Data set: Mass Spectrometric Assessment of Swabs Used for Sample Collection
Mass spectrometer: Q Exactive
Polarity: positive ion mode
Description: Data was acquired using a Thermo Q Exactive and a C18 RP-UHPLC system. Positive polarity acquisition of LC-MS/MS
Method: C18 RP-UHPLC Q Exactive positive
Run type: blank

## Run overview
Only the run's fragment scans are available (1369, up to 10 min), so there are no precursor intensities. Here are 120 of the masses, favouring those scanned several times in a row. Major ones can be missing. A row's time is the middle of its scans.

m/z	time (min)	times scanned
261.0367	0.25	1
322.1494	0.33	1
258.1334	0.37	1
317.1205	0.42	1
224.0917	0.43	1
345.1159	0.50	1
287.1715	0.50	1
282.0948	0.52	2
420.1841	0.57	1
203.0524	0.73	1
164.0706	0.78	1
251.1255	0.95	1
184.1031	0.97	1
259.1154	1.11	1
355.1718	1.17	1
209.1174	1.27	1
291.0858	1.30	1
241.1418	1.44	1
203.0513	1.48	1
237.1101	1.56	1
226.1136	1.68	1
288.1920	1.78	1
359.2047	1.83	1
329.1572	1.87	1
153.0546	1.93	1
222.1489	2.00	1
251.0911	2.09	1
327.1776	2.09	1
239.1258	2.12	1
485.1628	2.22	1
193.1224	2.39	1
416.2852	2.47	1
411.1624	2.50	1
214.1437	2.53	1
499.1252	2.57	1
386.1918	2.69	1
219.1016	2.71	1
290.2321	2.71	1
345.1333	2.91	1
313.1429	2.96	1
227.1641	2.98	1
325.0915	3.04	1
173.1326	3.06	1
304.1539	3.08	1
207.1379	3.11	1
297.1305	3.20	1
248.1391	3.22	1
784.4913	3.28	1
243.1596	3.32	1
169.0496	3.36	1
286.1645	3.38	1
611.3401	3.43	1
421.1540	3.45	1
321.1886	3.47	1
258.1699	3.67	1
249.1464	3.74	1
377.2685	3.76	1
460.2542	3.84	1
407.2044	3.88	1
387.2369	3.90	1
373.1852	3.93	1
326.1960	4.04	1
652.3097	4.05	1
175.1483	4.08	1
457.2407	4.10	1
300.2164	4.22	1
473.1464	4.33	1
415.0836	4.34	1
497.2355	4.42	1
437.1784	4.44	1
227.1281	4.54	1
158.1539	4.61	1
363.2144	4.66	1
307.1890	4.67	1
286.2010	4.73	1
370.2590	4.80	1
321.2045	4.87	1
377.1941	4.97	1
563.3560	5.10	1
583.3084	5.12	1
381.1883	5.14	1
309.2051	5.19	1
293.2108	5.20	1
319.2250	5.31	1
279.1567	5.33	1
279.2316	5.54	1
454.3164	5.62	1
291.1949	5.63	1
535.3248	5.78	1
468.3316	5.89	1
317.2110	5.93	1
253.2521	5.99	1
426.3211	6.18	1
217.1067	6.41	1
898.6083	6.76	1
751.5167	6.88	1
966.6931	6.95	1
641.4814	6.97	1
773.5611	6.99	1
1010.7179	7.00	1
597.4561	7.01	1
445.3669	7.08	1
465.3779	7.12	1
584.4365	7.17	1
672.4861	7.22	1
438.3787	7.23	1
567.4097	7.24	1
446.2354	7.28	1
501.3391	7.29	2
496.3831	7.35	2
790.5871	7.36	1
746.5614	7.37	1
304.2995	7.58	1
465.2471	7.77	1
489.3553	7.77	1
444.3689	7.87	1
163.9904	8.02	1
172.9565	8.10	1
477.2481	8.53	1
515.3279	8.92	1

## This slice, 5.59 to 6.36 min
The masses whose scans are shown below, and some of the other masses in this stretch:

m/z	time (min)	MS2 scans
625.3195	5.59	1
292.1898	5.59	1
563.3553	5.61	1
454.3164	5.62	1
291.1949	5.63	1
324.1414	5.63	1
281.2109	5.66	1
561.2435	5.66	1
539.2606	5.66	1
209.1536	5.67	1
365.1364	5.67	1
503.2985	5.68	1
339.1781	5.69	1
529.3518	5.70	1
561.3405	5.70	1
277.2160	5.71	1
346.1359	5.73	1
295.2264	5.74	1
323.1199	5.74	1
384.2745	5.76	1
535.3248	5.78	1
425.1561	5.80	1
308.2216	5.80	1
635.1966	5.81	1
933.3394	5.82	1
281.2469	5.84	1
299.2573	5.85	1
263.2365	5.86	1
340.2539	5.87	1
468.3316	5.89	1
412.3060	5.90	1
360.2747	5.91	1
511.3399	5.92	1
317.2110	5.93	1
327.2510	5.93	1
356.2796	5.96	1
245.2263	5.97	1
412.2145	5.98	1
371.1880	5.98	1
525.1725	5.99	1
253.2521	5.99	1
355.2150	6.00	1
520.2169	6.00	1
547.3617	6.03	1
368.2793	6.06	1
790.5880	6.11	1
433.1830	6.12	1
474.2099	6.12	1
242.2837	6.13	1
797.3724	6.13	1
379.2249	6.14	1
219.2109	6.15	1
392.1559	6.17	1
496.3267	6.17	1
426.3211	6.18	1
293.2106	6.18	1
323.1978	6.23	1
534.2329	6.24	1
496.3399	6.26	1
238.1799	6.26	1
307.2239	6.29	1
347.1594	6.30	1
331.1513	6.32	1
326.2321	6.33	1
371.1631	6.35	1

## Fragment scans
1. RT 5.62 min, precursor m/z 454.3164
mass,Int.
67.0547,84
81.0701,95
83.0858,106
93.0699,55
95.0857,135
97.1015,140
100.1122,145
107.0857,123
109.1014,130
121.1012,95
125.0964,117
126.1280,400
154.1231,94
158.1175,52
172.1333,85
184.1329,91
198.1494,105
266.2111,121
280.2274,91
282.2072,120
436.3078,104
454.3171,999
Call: Tentative composition C25H44NO6+.
Peaks:
- m/z 67.0547 C5H7+
- m/z 81.0701 C6H9+
- m/z 83.0858 C6H11+
- m/z 93.0699 C7H9+
- m/z 95.0857 C7H11+
- m/z 97.1015 C7H13+
- m/z 100.1122 C6H14N+
- m/z 107.0857 C8H11+
- m/z 109.1014 C8H13+
- m/z 121.1012 C9H13+
- m/z 125.0964 C8H13O+
- m/z 126.1280 C8H16N+
- m/z 154.1231 C9H16NO+
- m/z 158.1175 C8H16NO2+
- m/z 172.1333 C9H18NO2+
- m/z 184.1329 C10H18NO2+
- m/z 198.1494 C11H20NO2+
- m/z 266.2111 C16H28NO2+ (loss of C9H16O4)
- m/z 280.2274 C17H30NO2+ (loss of C8H14O4)
- m/z 282.2072 C16H28NO3+ (loss of C9H16O3)
- m/z 454.3171 precursor

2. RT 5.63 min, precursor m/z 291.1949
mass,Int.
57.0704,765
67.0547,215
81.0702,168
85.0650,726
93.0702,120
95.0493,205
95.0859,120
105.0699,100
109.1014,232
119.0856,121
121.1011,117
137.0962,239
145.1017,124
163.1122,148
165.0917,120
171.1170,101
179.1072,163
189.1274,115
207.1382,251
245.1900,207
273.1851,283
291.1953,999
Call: Composition C18H27O3+; not identified further.
Peaks:
- m/z 57.0704 C4H9+
- m/z 67.0547 C5H7+
- m/z 81.0702 C6H9+
- m/z 85.0650 C5H9O+
- m/z 93.0702 C7H9+ (loss of C11H18O3)
- m/z 95.0493 C6H7O+ (loss of C12H20O2)
- m/z 95.0859 C7H11+ (loss of C11H16O3)
- m/z 105.0699 C8H9+ (loss of C10H18O3)
- m/z 109.1014 C8H13+ (loss of C10H14O3)
- m/z 119.0856 C9H11+ (loss of C9H16O3)
- m/z 121.1011 C9H13+ (loss of C9H14O3)
- m/z 137.0962 C9H13O+ (loss of C9H14O2)
- m/z 145.1017 C11H13+ (loss of C7H14O3)
- m/z 163.1122 C11H15O+ (loss of C7H12O2)
- m/z 165.0917 C10H13O2+ (loss of C8H14O)
- m/z 171.1170 C13H15+ (loss of C5H12O3)
- m/z 179.1072 C11H15O2+ (loss of C7H12O)
- m/z 189.1274 C13H17O+ (loss of C5H10O2)
- m/z 207.1382 C13H19O2+ (loss of C5H8O)
- m/z 245.1900 C17H25O+ (loss of CH2O2)
- m/z 273.1851 C18H25O2+ (loss of H2O)
- m/z 291.1953 precursor

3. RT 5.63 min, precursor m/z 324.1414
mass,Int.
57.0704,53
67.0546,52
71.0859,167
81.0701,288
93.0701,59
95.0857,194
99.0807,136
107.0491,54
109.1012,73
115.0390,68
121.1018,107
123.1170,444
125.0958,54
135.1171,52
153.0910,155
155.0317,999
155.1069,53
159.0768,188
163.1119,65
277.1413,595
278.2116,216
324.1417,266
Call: Likely formula C14H23NO6 ([M+Na]+, ion C14H23NNaO6+).
Peaks:
- m/z 57.0704 C4H9+
- m/z 67.0546 C5H7+
- m/z 71.0859 C5H11+
- m/z 81.0701 C6H9+
- m/z 93.0701 C7H9+
- m/z 95.0857 C7H11+
- m/z 99.0807 C6H11O+
- m/z 107.0491 C7H7O+
- m/z 109.1012 C8H13+
- m/z 115.0390 C5H7O3+
- m/z 121.1018 C9H13+
- m/z 123.1170 C9H15+
- m/z 125.0958 C8H13O+ (loss of C6H10NNaO5)
- m/z 135.1171 C10H15+ (loss of C4H8NNaO6)
- m/z 153.0910 C9H13O2+ (loss of C5H10NNaO4)
- m/z 155.0317 C5H8NaO4+ (loss of C9H15NO2)
- m/z 155.1069 C9H15O2+ (loss of C5H8NNaO4)
- m/z 163.1119 C11H15O+ (loss of C3H8NNaO5)
- m/z 324.1417 precursor

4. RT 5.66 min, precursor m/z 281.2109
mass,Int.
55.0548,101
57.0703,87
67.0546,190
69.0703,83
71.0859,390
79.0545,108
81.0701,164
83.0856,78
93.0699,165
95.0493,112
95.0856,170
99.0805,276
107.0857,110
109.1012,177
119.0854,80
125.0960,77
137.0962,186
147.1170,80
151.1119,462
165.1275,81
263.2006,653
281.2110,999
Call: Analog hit: FA 18:3;O | [M+H]+ | delta -14.0157 | -CH2. That gives C17H28O3 ([M+H]+). Reads as one CH2 fewer (demethylated form or lower homolog). Treat the relationship as a lead only.
Peaks:
- m/z 55.0548 C4H7+
- m/z 57.0703 C4H9+
- m/z 67.0546 C5H7+
- m/z 69.0703 C5H9+
- m/z 71.0859 C5H11+
- m/z 79.0545 C6H7+
- m/z 81.0701 C6H9+
- m/z 83.0856 C6H11+ (loss of C11H18O3)
- m/z 93.0699 C7H9+ (loss of C10H20O3)
- m/z 95.0493 C6H7O+ (loss of C11H22O2)
- m/z 95.0856 C7H11+ (loss of C10H18O3)
- m/z 99.0805 C6H11O+ (loss of C11H18O2)
- m/z 107.0857 C8H11+ (loss of C9H18O3)
- m/z 109.1012 C8H13+ (loss of C9H16O3)
- m/z 119.0854 C9H11+ (loss of C8H18O3)
- m/z 125.0960 C8H13O+ (loss of C9H16O2)
- m/z 137.0962 C9H13O+ (loss of C8H16O2)
- m/z 147.1170 C11H15+ (loss of C6H14O3)
- m/z 151.1119 C10H15O+ (loss of C7H14O2)
- m/z 165.1275 C11H17O+ (loss of C6H12O2)
- m/z 263.2006 C17H27O2+ (loss of H2O)
- m/z 281.2110 precursor

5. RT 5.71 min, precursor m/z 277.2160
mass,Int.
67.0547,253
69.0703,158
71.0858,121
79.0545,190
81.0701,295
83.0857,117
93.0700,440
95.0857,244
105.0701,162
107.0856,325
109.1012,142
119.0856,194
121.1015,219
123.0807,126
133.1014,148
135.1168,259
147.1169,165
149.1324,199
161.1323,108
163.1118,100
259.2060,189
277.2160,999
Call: Composition C18H29O2+; not identified further.
Peaks:
- m/z 67.0547 C5H7+
- m/z 69.0703 C5H9+
- m/z 71.0858 C5H11+
- m/z 79.0545 C6H7+ (loss of C12H22O2)
- m/z 81.0701 C6H9+ (loss of C12H20O2)
- m/z 83.0857 C6H11+ (loss of C12H18O2)
- m/z 93.0700 C7H9+ (loss of C11H20O2)
- m/z 95.0857 C7H11+ (loss of C11H18O2)
- m/z 105.0701 C8H9+ (loss of C10H20O2)
- m/z 107.0856 C8H11+ (loss of C10H18O2)
- m/z 109.1012 C8H13+ (loss of C10H16O2)
- m/z 119.0856 C9H11+ (loss of C9H18O2)
- m/z 121.1015 C9H13+ (loss of C9H16O2)
- m/z 123.0807 C8H11O+ (loss of C10H18O)
- m/z 133.1014 C10H13+ (loss of C8H16O2)
- m/z 135.1168 C10H15+ (loss of C8H14O2)
- m/z 147.1169 C11H15+ (loss of C7H14O2)
- m/z 149.1324 C11H17+ (loss of C7H12O2)
- m/z 161.1323 C12H17+ (loss of C6H12O2)
- m/z 163.1118 C11H15O+ (loss of C7H14O)
- m/z 259.2060 C18H27O+ (loss of H2O)
- m/z 277.2160 precursor

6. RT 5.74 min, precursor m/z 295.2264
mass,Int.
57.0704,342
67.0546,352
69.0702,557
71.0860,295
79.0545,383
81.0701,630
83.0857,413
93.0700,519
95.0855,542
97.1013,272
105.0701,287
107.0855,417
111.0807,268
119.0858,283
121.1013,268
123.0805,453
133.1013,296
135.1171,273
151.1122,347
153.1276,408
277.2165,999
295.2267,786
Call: Composition C18H31O3+; not identified further.
Peaks:
- m/z 57.0704 C4H9+
- m/z 67.0546 C5H7+
- m/z 69.0702 C5H9+
- m/z 71.0860 C5H11+
- m/z 79.0545 C6H7+
- m/z 81.0701 C6H9+
- m/z 83.0857 C6H11+
- m/z 93.0700 C7H9+
- m/z 95.0855 C7H11+
- m/z 97.1013 C7H13+ (loss of C11H18O3)
- m/z 105.0701 C8H9+ (loss of C10H22O3)
- m/z 107.0855 C8H11+ (loss of C10H20O3)
- m/z 111.0807 C7H11O+ (loss of C11H20O2)
- m/z 119.0858 C9H11+ (loss of C9H20O3)
- m/z 121.1013 C9H13+ (loss of C9H18O3)
- m/z 123.0805 C8H11O+ (loss of C10H20O2)
- m/z 133.1013 C10H13+ (loss of C8H18O3)
- m/z 135.1171 C10H15+ (loss of C8H16O3)
- m/z 151.1122 C10H15O+ (loss of C8H16O2)
- m/z 153.1276 C10H17O+ (loss of C8H14O2)
- m/z 277.2165 C18H29O2+ (loss of H2O)
- m/z 295.2267 precursor

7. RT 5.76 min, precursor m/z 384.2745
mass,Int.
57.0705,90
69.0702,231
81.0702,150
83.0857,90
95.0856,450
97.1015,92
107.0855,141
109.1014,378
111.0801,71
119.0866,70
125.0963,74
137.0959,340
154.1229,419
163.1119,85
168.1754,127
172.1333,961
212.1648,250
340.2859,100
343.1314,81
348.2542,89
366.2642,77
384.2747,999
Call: Composition C21H38NO5+; not identified further.
Peaks:
- m/z 57.0705 C4H9+
- m/z 69.0702 C5H9+
- m/z 81.0702 C6H9+
- m/z 83.0857 C6H11+
- m/z 95.0856 C7H11+
- m/z 97.1015 C7H13+
- m/z 107.0855 C8H11+
- m/z 109.1014 C8H13+
- m/z 111.0801 C7H11O+
- m/z 119.0866 C9H11+
- m/z 125.0963 C8H13O+
- m/z 137.0959 C9H13O+
- m/z 154.1229 C9H16NO+
- m/z 163.1119 C11H15O+
- m/z 168.1754 C11H22N+
- m/z 172.1333 C9H18NO2+
- m/z 212.1648 C12H22NO2+ (loss of C9H16O3)
- m/z 340.2859 C20H38NO3+ (loss of CO2)
- m/z 348.2542 C21H34NO3+ (loss of 2 H2O)
- m/z 366.2642 C21H36NO4+ (loss of H2O)
- m/z 384.2747 precursor

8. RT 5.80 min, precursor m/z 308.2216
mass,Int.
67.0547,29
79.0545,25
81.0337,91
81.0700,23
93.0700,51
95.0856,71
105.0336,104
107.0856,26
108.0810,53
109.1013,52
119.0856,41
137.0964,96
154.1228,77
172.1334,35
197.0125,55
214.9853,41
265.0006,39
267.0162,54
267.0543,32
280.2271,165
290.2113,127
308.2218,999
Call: Composition C18H30NO3+; not identified further.
Peaks:
- m/z 67.0547 C5H7+
- m/z 79.0545 C6H7+
- m/z 81.0337 C5H5O+
- m/z 81.0700 C6H9+
- m/z 93.0700 C7H9+
- m/z 95.0856 C7H11+
- m/z 105.0336 C7H5O+
- m/z 107.0856 C8H11+
- m/z 108.0810 C7H10N+
- m/z 109.1013 C8H13+ (loss of C10H17NO3)
- m/z 119.0856 C9H11+ (loss of C9H19NO3)
- m/z 137.0964 C9H13O+ (loss of C9H17NO2)
- m/z 154.1228 C9H16NO+ (loss of C9H14O2)
- m/z 172.1334 C9H18NO2+ (loss of C9H12O)
- m/z 280.2271 C17H30NO2+ (loss of CO)
- m/z 290.2113 C18H28NO2+ (loss of H2O)
- m/z 308.2218 precursor

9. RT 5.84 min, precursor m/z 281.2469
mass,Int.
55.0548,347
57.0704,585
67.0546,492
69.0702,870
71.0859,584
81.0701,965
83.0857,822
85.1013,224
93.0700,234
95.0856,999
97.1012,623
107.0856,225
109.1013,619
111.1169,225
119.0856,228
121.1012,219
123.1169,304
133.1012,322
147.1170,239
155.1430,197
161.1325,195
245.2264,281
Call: Composition C18H33O2+; not identified further. Class: Fatty Acyls.
Peaks:
- m/z 55.0548 C4H7+
- m/z 57.0704 C4H9+
- m/z 67.0546 C5H7+
- m/z 69.0702 C5H9+
- m/z 71.0859 C5H11+
- m/z 81.0701 C6H9+
- m/z 83.0857 C6H11+ (loss of C12H22O2)
- m/z 85.1013 C6H13+ (loss of C12H20O2)
- m/z 93.0700 C7H9+ (loss of C11H24O2)
- m/z 95.0856 C7H11+ (loss of C11H22O2)
- m/z 97.1012 C7H13+ (loss of C11H20O2)
- m/z 107.0856 C8H11+ (loss of C10H22O2)
- m/z 109.1013 C8H13+ (loss of C10H20O2)
- m/z 111.1169 C8H15+ (loss of C10H18O2)
- m/z 119.0856 C9H11+
- m/z 121.1012 C9H13+ (loss of C9H20O2)
- m/z 123.1169 C9H15+ (loss of C9H18O2)
- m/z 133.1012 C10H13+
- m/z 147.1170 C11H15+
- m/z 155.1430 C10H19O+ (loss of C8H14O)
- m/z 245.2264 C18H29+ (loss of 2 H2O)

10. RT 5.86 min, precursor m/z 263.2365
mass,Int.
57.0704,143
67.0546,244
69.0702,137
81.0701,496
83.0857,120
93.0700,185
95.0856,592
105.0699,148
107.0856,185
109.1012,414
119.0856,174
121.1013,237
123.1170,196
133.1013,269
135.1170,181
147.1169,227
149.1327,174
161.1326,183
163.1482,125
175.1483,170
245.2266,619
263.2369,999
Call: Composition C18H31O+; not identified further. Class: Fatty Acyls.
Peaks:
- m/z 57.0704 C4H9+
- m/z 67.0546 C5H7+ (loss of C13H24O)
- m/z 69.0702 C5H9+ (loss of C13H22O)
- m/z 81.0701 C6H9+ (loss of C12H22O)
- m/z 83.0857 C6H11+ (loss of C12H20O)
- m/z 93.0700 C7H9+ (loss of C11H22O)
- m/z 95.0856 C7H11+ (loss of C11H20O)
- m/z 105.0699 C8H9+ (loss of C10H22O)
- m/z 107.0856 C8H11+ (loss of C10H20O)
- m/z 109.1012 C8H13+ (loss of C10H18O)
- m/z 119.0856 C9H11+ (loss of C9H20O)
- m/z 121.1013 C9H13+ (loss of C9H18O)
- m/z 123.1170 C9H15+ (loss of C9H16O)
- m/z 133.1013 C10H13+ (loss of C8H18O)
- m/z 135.1170 C10H15+ (loss of C8H16O)
- m/z 147.1169 C11H15+ (loss of C7H16O)
- m/z 149.1327 C11H17+ (loss of C7H14O)
- m/z 161.1326 C12H17+ (loss of C6H14O)
- m/z 163.1482 C12H19+ (loss of C6H12O)
- m/z 175.1483 C13H19+ (loss of C5H12O)
- m/z 245.2266 C18H29+ (loss of H2O)
- m/z 263.2369 precursor

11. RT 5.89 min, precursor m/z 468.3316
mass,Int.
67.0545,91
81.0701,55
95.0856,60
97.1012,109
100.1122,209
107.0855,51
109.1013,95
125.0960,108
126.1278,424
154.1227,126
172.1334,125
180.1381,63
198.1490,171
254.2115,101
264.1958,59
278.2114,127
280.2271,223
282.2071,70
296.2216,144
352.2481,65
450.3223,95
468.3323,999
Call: Tentative composition C26H46NO6+.
Peaks:
- m/z 67.0545 C5H7+
- m/z 81.0701 C6H9+
- m/z 95.0856 C7H11+
- m/z 97.1012 C7H13+
- m/z 100.1122 C6H14N+
- m/z 107.0855 C8H11+
- m/z 109.1013 C8H13+
- m/z 125.0960 C8H13O+
- m/z 126.1278 C8H16N+
- m/z 154.1227 C9H16NO+
- m/z 172.1334 C9H18NO2+
- m/z 180.1381 C11H18NO+
- m/z 198.1490 C11H20NO2+
- m/z 254.2115 C15H28NO2+
- m/z 264.1958 C16H26NO2+
- m/z 278.2114 C17H28NO2+ (loss of C9H18O4)
- m/z 280.2271 C17H30NO2+ (loss of C9H16O4)
- m/z 282.2071 C16H28NO3+ (loss of C10H18O3)
- m/z 296.2216 C17H30NO3+ (loss of C9H16O3)
- m/z 352.2481 C20H34NO4+ (loss of C6H12O2)
- m/z 450.3223 C26H44NO5+ (loss of H2O)
- m/z 468.3323 precursor

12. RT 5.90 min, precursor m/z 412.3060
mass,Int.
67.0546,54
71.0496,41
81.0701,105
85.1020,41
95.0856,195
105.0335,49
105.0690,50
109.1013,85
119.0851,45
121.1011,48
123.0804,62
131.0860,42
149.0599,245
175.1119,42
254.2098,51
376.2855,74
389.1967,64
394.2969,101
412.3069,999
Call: Tentative composition C23H42NO5+.
Peaks:
- m/z 67.0546 C5H7+
- m/z 71.0496 C4H7O+
- m/z 81.0701 C6H9+
- m/z 85.1020 C6H13+
- m/z 95.0856 C7H11+
- m/z 105.0335 C7H5O+
- m/z 105.0690 C8H9+
- m/z 109.1013 C8H13+
- m/z 119.0851 C9H11+
- m/z 121.1011 C9H13+
- m/z 123.0804 C8H11O+
- m/z 131.0860 C10H11+
- m/z 149.0599 C9H9O2+
- m/z 175.1119 C12H15O+
- m/z 376.2855 C23H38NO3+ (loss of 2 H2O)
- m/z 412.3069 precursor

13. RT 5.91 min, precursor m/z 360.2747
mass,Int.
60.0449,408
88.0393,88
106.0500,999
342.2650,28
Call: Likely formula C19H37NO5 ([M+H]+, ion C19H38NO5+). Class: Carboxylic acids and derivatives.
Peaks:
- m/z 60.0449 C2H6NO+
- m/z 88.0393 C3H6NO2+
- m/z 106.0500 C3H8NO3+
Chance of each structure for C19H37NO5 [M+H]+:
- 0.10 O=C(CCCCCCCCCCCCCCCO)NC(CO)C(=O)O (in silico)
- 0.04 3-hydroxyhexadecanoyl serine, CCCCCCCCCCCCCC(O)CC(=O)NC(CO)C(=O)O (in silico)
- 0.86 something else

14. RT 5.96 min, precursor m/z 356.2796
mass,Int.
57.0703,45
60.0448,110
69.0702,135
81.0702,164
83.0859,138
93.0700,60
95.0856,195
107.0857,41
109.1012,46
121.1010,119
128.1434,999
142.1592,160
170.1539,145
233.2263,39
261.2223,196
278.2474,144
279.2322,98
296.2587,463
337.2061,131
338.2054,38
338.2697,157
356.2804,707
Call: Likely formula C20H37NO4 ([M+H]+, ion C20H38NO4+).
Peaks:
- m/z 57.0703 C4H9+
- m/z 60.0448 C2H6NO+
- m/z 69.0702 C5H9+
- m/z 81.0702 C6H9+
- m/z 83.0859 C6H11+
- m/z 93.0700 C7H9+
- m/z 95.0856 C7H11+
- m/z 107.0857 C8H11+
- m/z 109.1012 C8H13+
- m/z 121.1010 C9H13+
- m/z 128.1434 C8H18N+
- m/z 142.1592 C9H20N+
- m/z 170.1539 C10H20NO+ (loss of C10H18O3)
- m/z 261.2223 C18H29O+
- m/z 278.2474 C18H32NO+ (loss of C2H6O3)
- m/z 279.2322 C18H31O2+ (loss of C2H7NO2)
- m/z 296.2587 C18H34NO2+ (loss of C2H4O2)
- m/z 338.2697 C20H36NO3+ (loss of H2O)
- m/z 356.2804 precursor

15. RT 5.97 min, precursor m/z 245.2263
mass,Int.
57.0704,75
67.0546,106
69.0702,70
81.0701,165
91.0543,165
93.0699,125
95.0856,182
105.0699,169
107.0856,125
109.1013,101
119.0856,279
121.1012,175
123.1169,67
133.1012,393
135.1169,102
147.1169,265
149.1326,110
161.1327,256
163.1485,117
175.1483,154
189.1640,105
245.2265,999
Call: Composition C18H29+; not identified further.
Peaks:
- m/z 57.0704 C4H9+ (loss of C14H20)
- m/z 67.0546 C5H7+ (loss of C13H22)
- m/z 69.0702 C5H9+ (loss of C13H20)
- m/z 81.0701 C6H9+ (loss of C12H20)
- m/z 91.0543 C7H7+ (loss of C11H22)
- m/z 93.0699 C7H9+ (loss of C11H20)
- m/z 95.0856 C7H11+ (loss of C11H18)
- m/z 105.0699 C8H9+ (loss of C10H20)
- m/z 107.0856 C8H11+ (loss of C10H18)
- m/z 109.1013 C8H13+ (loss of C10H16)
- m/z 119.0856 C9H11+ (loss of C9H18)
- m/z 121.1012 C9H13+ (loss of C9H16)
- m/z 123.1169 C9H15+ (loss of C9H14)
- m/z 133.1012 C10H13+ (loss of C8H16)
- m/z 135.1169 C10H15+ (loss of C8H14)
- m/z 147.1169 C11H15+ (loss of C7H14)
- m/z 149.1326 C11H17+ (loss of C7H12)
- m/z 161.1327 C12H17+ (loss of C6H12)
- m/z 163.1485 C12H19+ (loss of C6H10)
- m/z 175.1483 C13H19+ (loss of C5H10)
- m/z 189.1640 C14H21+ (loss of C4H8)
- m/z 245.2265 precursor

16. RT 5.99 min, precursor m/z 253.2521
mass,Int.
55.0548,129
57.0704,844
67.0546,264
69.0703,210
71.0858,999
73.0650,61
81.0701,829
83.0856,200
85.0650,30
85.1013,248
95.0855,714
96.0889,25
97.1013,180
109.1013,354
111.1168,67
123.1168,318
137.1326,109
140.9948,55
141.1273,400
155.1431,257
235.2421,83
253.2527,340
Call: Composition C17H33O+; not identified further.
Peaks:
- m/z 55.0548 C4H7+ (loss of C13H26O)
- m/z 57.0704 C4H9+ (loss of C13H24O)
- m/z 67.0546 C5H7+ (loss of C12H26O)
- m/z 69.0703 C5H9+ (loss of C12H24O)
- m/z 71.0858 C5H11+ (loss of C12H22O)
- m/z 73.0650 C4H9O+ (loss of C13H24)
- m/z 81.0701 C6H9+ (loss of C11H24O)
- m/z 83.0856 C6H11+ (loss of C11H22O)
- m/z 85.1013 C6H13+ (loss of C11H20O)
- m/z 95.0855 C7H11+ (loss of C10H22O)
- m/z 97.1013 C7H13+ (loss of C10H20O)
- m/z 109.1013 C8H13+ (loss of C9H20O)
- m/z 111.1168 C8H15+ (loss of C9H18O)
- m/z 123.1168 C9H15+ (loss of C8H18O)
- m/z 137.1326 C10H17+ (loss of C7H16O)
- m/z 141.1273 C9H17O+ (loss of C8H16)
- m/z 155.1431 C10H19O+ (loss of C7H14)
- m/z 235.2421 C17H31+ (loss of H2O)
- m/z 253.2527 precursor

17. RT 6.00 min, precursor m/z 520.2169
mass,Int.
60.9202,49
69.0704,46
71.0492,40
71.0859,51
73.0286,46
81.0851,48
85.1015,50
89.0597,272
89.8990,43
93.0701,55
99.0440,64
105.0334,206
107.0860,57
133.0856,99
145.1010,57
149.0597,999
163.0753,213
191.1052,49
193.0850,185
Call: Tentative composition C26H34NO10+. This ion alone may not settle the call.
Peaks:
- m/z 69.0704 C5H9+
- m/z 71.0859 C5H11+
- m/z 73.0286 C3H5O2+
- m/z 85.1015 C6H13+
- m/z 89.0597 C4H9O2+
- m/z 93.0701 C7H9+
- m/z 99.0440 C5H7O2+
- m/z 105.0334 C7H5O+
- m/z 107.0860 C8H11+
- m/z 133.0856 C6H13O3+
- m/z 145.1010 C11H13+
- m/z 149.0597 C9H9O2+
- m/z 163.0753 C10H11O2+

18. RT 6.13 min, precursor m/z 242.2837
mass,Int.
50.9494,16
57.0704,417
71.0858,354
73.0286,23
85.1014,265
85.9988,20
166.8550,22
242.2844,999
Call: Composition C16H36N+; not identified further. Class: Organonitrogen compounds.
Peaks:
- m/z 57.0704 C4H9+ (loss of C12H27N)
- m/z 71.0858 C5H11+ (loss of C11H25N)
- m/z 85.1014 C6H13+ (loss of C10H23N)
- m/z 242.2844 precursor

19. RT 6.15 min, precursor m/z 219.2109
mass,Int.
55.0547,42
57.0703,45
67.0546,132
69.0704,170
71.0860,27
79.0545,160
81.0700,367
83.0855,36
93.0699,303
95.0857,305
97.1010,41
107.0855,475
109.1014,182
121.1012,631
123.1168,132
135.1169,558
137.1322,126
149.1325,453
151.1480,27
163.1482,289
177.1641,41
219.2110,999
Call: Composition C16H27+; not identified further.
Peaks:
- m/z 55.0547 C4H7+ (loss of C12H20)
- m/z 57.0703 C4H9+ (loss of C12H18)
- m/z 67.0546 C5H7+ (loss of C11H20)
- m/z 69.0704 C5H9+ (loss of C11H18)
- m/z 71.0860 C5H11+ (loss of C11H16)
- m/z 79.0545 C6H7+ (loss of C10H20)
- m/z 81.0700 C6H9+ (loss of C10H18)
- m/z 83.0855 C6H11+ (loss of C10H16)
- m/z 93.0699 C7H9+ (loss of C9H18)
- m/z 95.0857 C7H11+ (loss of C9H16)
- m/z 97.1010 C7H13+ (loss of C9H14)
- m/z 107.0855 C8H11+ (loss of C8H16)
- m/z 109.1014 C8H13+ (loss of C8H14)
- m/z 121.1012 C9H13+ (loss of C7H14)
- m/z 123.1168 C9H15+ (loss of C7H12)
- m/z 135.1169 C10H15+ (loss of C6H12)
- m/z 137.1322 C10H17+ (loss of C6H10)
- m/z 149.1325 C11H17+ (loss of C5H10)
- m/z 151.1480 C11H19+ (loss of C5H8)
- m/z 163.1482 C12H19+ (loss of C4H8)
- m/z 177.1641 C13H21+ (loss of C3H6)
- m/z 219.2110 precursor

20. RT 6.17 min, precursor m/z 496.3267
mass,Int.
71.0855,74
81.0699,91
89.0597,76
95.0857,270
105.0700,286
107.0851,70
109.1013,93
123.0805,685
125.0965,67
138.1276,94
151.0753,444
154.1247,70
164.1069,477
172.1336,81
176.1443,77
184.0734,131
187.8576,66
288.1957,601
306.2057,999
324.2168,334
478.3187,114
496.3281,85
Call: Tentative composition C27H46NO7+.
Peaks:
- m/z 71.0855 C5H11+
- m/z 81.0699 C6H9+
- m/z 95.0857 C7H11+
- m/z 105.0700 C8H9+
- m/z 107.0851 C8H11+
- m/z 109.1013 C8H13+
- m/z 123.0805 C8H11O+
- m/z 125.0965 C8H13O+
- m/z 138.1276 C9H16N+
- m/z 151.0753 C9H11O2+
- m/z 164.1069 C10H14NO+
- m/z 172.1336 C9H18NO2+
- m/z 176.1443 C12H18N+
- m/z 288.1957 C18H26NO2+
- m/z 306.2057 C18H28NO3+ (loss of C9H18O4)
- m/z 324.2168 C18H30NO4+ (loss of C9H16O3)
- m/z 496.3281 precursor

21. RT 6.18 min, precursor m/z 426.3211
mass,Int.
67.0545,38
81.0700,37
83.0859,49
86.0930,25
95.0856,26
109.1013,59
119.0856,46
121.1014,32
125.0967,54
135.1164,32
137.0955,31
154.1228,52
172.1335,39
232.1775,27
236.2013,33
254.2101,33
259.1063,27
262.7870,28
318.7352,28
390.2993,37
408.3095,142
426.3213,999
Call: Composition C24H44NO5+; not identified further.
Peaks:
- m/z 67.0545 C5H7+
- m/z 81.0700 C6H9+
- m/z 83.0859 C6H11+
- m/z 95.0856 C7H11+
- m/z 109.1013 C8H13+
- m/z 119.0856 C9H11+
- m/z 121.1014 C9H13+
- m/z 125.0967 C8H13O+
- m/z 135.1164 C10H15+
- m/z 137.0955 C9H13O+
- m/z 154.1228 C9H16NO+
- m/z 172.1335 C9H18NO2+
- m/z 236.2013 C15H26NO+ (loss of C9H18O4)
- m/z 390.2993 C24H40NO3+ (loss of 2 H2O)
- m/z 426.3213 precursor

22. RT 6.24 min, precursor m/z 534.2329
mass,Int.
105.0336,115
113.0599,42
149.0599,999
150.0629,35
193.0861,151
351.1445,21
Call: Likely formula C27H32O10 ([M+NH4]+, ion C27H36NO10+). Class: Benzene and substituted derivatives.
Peaks:
- m/z 105.0336 C7H5O+
- m/z 113.0599 C6H9O2+
- m/z 149.0599 C9H9O2+
- m/z 193.0861 C11H13O3+
Chance of each structure for C27H32O10 [M+NH4]+:
- 0.20 O=C(CCCC(=O)OCCOCCOC(=O)c1ccccc1)OCCOCCOC(=O)c1ccccc1 (in silico)
- 0.80 something else

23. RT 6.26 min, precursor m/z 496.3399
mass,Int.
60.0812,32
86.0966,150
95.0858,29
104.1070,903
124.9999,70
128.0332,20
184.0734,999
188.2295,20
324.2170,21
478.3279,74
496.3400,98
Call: lysophosphatidylcholine; LPC 16:0; C24H50NO7P; [M+H]+. Branching and the place of the chain on the backbone are not determined.
Peaks:
- m/z 86.0966 C5H12N+
- m/z 104.1070 C5H14NO+
- m/z 124.9999 C2H6O4P+
- m/z 184.0734 C5H15NO4P+
- m/z 478.3279 C24H49NO6P+ (loss of H2O)
- m/z 496.3400 precursor

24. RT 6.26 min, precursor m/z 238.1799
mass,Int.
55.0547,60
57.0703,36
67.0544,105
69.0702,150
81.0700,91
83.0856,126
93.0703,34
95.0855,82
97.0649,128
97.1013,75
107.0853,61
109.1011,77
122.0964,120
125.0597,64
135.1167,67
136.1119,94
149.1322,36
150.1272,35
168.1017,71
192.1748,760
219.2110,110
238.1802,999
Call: Likely formula C14H23NO2 ([M+H]+, ion C14H24NO2+).
Peaks:
- m/z 55.0547 C4H7+ (loss of C10H17NO2)
- m/z 57.0703 C4H9+ (loss of C10H15NO2)
- m/z 67.0544 C5H7+ (loss of C9H17NO2)
- m/z 69.0702 C5H9+ (loss of C9H15NO2)
- m/z 81.0700 C6H9+ (loss of C8H15NO2)
- m/z 83.0856 C6H11+ (loss of C8H13NO2)
- m/z 93.0703 C7H9+ (loss of C7H15NO2)
- m/z 95.0855 C7H11+ (loss of C7H13NO2)
- m/z 97.0649 C6H9O+ (loss of C8H15NO)
- m/z 97.1013 C7H13+ (loss of C7H11NO2)
- m/z 107.0853 C8H11+ (loss of C6H13NO2)
- m/z 109.1011 C8H13+ (loss of C6H11NO2)
- m/z 122.0964 C8H12N+ (loss of C6H12O2)
- m/z 125.0597 C7H9O2+ (loss of C7H15N)
- m/z 135.1167 C10H15+ (loss of C4H9NO2)
- m/z 136.1119 C9H14N+ (loss of C5H10O2)
- m/z 149.1322 C11H17+ (loss of C3H7NO2)
- m/z 150.1272 C10H16N+ (loss of C4H8O2)
- m/z 168.1017 C9H14NO2+ (loss of C5H10)
- m/z 192.1748 C13H22N+ (loss of CH2O2)
- m/z 238.1802 precursor

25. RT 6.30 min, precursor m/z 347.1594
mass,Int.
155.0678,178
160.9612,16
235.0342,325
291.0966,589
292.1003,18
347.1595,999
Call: Likely formula C14H29O6P ([M+Na]+, ion C14H29NaO6P+).
Peaks:
- m/z 155.0678 C6H12NaO3+ (loss of C8H17O3P)
- m/z 235.0342 C6H13NaO6P+ (loss of C8H16)
- m/z 291.0966 C10H21NaO6P+ (loss of C4H8)
- m/z 347.1595 precursor
Chance of each structure for C14H29O6P [M+Na]+:
- 0.17 CCCCOC(=O)COP(=O)(OCCCC)OCCCC (in silico)
- 0.83 something else

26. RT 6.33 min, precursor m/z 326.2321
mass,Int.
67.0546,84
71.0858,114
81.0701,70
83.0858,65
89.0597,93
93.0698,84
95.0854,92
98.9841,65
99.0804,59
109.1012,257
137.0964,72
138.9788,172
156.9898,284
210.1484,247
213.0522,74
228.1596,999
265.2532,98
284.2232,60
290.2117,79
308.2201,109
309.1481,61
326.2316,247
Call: Composition C18H32NO4+; not identified further.
Peaks:
- m/z 67.0546 C5H7+
- m/z 71.0858 C5H11+
- m/z 81.0701 C6H9+
- m/z 83.0858 C6H11+
- m/z 93.0698 C7H9+
- m/z 95.0854 C7H11+
- m/z 99.0804 C6H11O+
- m/z 109.1012 C8H13+
- m/z 137.0964 C9H13O+ (loss of C9H19NO3)
- m/z 210.1484 C12H20NO2+ (loss of C6H12O2)
- m/z 228.1596 C12H22NO3+ (loss of C6H10O)
- m/z 284.2232 C16H30NO3+ (loss of C2H2O)
- m/z 290.2117 C18H28NO2+ (loss of 2 H2O)
- m/z 326.2316 precursor

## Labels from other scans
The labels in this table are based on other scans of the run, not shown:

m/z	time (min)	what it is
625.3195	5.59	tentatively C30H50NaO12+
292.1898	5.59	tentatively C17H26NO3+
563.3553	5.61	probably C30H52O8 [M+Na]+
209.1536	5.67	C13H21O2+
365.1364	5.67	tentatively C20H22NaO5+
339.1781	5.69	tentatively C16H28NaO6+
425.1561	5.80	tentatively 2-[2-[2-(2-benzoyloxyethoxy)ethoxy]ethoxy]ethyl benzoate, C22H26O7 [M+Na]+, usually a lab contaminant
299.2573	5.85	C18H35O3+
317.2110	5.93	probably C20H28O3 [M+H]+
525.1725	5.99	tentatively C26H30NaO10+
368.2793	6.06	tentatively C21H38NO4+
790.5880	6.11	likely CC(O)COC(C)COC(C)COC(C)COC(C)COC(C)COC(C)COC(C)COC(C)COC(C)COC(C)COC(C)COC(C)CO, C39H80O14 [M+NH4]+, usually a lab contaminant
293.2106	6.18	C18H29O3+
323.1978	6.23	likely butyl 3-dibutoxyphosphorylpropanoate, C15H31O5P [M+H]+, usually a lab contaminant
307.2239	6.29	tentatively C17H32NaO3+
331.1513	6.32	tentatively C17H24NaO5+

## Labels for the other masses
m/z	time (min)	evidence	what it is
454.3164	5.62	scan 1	tentatively C25H44NO6+
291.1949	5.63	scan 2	C18H27O3+
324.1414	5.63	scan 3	probably C14H23NO6 [M+Na]+
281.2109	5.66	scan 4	probably C17H28O3 [M+H]+
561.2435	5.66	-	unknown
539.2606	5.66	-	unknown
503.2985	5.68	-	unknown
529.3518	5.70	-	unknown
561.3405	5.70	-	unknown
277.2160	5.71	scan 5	C18H29O2+
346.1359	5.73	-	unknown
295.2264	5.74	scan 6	C18H31O3+
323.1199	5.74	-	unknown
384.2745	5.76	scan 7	C21H38NO5+
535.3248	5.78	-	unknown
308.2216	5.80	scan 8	C18H30NO3+
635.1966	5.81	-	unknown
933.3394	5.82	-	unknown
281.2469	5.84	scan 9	C18H33O2+
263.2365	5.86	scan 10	C18H31O+
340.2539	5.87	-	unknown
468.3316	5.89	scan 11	tentatively C26H46NO6+
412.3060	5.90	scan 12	tentatively C23H42NO5+
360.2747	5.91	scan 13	probably C19H37NO5 [M+H]+
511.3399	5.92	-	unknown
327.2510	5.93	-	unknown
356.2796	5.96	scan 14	probably C20H37NO4 [M+H]+
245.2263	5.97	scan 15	C18H29+
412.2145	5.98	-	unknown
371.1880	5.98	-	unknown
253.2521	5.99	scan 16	C17H33O+
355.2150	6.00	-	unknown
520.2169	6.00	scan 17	tentatively C26H34NO10+
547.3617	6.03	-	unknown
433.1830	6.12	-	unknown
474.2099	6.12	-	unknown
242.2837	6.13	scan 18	C16H36N+
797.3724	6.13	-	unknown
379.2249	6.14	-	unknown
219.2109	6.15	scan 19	C16H27+
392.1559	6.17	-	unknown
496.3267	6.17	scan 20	tentatively C27H46NO7+
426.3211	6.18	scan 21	C24H44NO5+
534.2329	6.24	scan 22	probably C27H32O10 [M+NH4]+
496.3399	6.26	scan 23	LPC 16:0, C24H50NO7P [M+H]+
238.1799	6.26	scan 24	probably C14H23NO2 [M+H]+
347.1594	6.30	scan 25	probably C14H29O6P [M+Na]+
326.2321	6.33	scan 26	C18H32NO4+
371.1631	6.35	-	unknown